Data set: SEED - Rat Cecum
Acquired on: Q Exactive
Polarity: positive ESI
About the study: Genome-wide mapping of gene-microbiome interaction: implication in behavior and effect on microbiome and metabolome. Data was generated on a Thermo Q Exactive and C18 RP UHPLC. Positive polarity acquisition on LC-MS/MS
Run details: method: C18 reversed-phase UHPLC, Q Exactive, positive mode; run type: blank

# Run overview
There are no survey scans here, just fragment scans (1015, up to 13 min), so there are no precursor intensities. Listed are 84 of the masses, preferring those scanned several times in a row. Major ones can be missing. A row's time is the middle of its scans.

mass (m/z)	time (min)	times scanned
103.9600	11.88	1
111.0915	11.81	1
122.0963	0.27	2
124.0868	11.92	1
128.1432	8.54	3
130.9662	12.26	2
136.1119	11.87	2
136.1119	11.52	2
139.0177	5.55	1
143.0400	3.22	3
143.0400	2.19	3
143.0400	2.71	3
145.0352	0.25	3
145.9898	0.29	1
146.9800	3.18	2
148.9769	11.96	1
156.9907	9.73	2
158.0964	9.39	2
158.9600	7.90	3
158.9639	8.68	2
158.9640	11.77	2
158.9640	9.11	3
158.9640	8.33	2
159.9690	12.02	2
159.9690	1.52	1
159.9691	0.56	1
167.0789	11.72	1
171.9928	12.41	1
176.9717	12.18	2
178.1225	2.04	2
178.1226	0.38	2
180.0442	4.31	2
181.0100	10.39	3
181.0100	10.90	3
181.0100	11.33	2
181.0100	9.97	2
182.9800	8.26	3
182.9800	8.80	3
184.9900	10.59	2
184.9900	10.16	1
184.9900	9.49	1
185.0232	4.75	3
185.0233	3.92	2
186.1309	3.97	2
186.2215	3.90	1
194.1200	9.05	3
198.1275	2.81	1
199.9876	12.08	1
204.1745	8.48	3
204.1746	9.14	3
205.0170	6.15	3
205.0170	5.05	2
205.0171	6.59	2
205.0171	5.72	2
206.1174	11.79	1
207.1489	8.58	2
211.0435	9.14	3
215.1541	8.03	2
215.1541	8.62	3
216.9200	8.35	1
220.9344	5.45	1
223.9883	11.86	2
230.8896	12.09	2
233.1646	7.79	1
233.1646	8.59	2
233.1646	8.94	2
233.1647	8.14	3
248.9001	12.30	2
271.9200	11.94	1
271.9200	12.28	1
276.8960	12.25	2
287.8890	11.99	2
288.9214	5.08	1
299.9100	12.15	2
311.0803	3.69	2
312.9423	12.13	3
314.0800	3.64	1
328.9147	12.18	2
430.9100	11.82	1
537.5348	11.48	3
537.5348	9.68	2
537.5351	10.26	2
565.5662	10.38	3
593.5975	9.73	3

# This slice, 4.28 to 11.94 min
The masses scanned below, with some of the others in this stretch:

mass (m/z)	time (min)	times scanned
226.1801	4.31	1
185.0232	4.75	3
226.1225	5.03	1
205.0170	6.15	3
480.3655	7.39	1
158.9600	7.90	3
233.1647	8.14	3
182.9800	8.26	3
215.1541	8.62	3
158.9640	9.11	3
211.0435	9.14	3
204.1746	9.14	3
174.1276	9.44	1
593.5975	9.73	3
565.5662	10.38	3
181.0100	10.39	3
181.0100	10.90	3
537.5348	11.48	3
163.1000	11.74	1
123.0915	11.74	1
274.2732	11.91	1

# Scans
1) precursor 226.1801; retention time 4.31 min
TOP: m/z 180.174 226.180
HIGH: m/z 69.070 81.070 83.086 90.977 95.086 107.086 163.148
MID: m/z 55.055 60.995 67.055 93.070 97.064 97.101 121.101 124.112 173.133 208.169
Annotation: Composition C13H24NO2+; not identified further.
Fragment ions:
m/z 226.180 precursor
m/z 208.169 C13H22NO+ loss of H2O
m/z 180.174 C12H22N+ loss of CH2O2
m/z 173.133 C13H17+ loss of 2 H2O + NH3
m/z 163.148 C12H19+ loss of CH5NO2
m/z 124.112 C8H14N+
m/z 121.101 C9H13+
m/z 107.086 C8H11+
m/z 97.101 C7H13+
m/z 97.064 C6H9O+
m/z 95.086 C7H11+
m/z 93.070 C7H9+
m/z 83.086 C6H11+
m/z 81.070 C6H9+
m/z 69.070 C5H9+
m/z 67.055 C5H7+
m/z 55.055 C4H7+

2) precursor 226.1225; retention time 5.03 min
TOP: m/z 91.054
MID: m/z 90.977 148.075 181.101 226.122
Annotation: Composition C15H16NO+; not identified further.
Fragment ions:
m/z 226.122 precursor
m/z 181.101 C14H13+ loss of CH3NO
m/z 148.075 C9H10NO+ loss of C6H6
m/z 91.054 C7H7+

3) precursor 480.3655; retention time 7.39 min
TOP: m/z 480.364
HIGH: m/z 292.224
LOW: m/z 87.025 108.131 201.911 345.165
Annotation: Composition C26H51NNaO5+; not identified further.
Fragment ions:
m/z 480.364 precursor
m/z 292.224 C16H31NNaO2+

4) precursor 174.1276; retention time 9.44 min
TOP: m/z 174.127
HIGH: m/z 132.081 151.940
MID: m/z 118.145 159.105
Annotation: Ion C12H16N+, likely [M+H]+ of C12H15N; structure open.
Fragment ions:
m/z 174.127 precursor
m/z 159.105 C11H13N+•
m/z 132.081 C9H10N+ loss of C3H6
Chance of each structure:
0.16 6-methyl-7-propan-2-yl-3H-indole, Cc1ccc2c(c1C(C)C)N=CC2 as [M+H]+
0.04 Pentedrone, CCCC(NC)C(=O)c1ccccc1 as [M+H-H2O]+
0.80 not listed

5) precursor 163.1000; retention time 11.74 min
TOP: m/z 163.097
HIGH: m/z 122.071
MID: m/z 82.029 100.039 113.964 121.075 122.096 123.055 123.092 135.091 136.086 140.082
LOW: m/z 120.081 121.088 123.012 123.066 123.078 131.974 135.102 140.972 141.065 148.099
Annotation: Composition C8H11N4+; not identified further.
Fragment ions:
m/z 163.097 precursor
m/z 136.086 C7H10N3+ loss of HCN
m/z 123.092 C7H11N2+ loss of CN2
m/z 123.066 C5H7N4+ loss of C3H4
m/z 122.071 C6H8N3+ loss of C2H3N
m/z 121.075 C7H9N2+ loss of CH2N2

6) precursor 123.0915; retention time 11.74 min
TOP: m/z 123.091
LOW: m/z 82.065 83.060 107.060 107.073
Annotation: Composition C7H11N2+; not identified further.
Fragment ions:
m/z 123.091 precursor
m/z 107.073 C7H9N+•
m/z 107.060 C6H7N2+ loss of CH4
m/z 83.060 C4H7N2+ loss of C3H4
m/z 82.065 C5H8N+ loss of C2H3N

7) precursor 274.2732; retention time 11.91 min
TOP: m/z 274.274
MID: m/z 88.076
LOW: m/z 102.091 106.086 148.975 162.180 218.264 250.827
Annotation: Composition C16H36NO2+; not identified further.
Fragment ions:
m/z 274.274 precursor
m/z 106.086 C4H12NO2+
m/z 102.091 C5H12NO+
m/z 88.076 C4H10NO+

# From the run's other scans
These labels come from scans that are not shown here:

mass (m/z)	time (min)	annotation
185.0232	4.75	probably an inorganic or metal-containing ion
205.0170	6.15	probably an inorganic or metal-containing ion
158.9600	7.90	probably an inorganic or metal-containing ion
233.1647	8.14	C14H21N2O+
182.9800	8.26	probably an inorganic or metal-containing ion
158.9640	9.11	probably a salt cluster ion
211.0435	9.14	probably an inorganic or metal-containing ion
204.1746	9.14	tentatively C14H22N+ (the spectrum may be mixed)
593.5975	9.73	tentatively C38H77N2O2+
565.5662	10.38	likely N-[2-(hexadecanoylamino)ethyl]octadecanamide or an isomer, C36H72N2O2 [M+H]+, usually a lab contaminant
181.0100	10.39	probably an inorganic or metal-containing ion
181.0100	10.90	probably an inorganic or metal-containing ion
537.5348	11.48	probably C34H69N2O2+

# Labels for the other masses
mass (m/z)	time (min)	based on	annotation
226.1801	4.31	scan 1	C13H24NO2+
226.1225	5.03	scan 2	C15H16NO+
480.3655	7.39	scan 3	C26H51NNaO5+
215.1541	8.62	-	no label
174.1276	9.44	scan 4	probably C12H15N [M+H]+
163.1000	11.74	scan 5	C8H11N4+
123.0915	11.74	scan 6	C7H11N2+
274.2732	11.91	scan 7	C16H36NO2+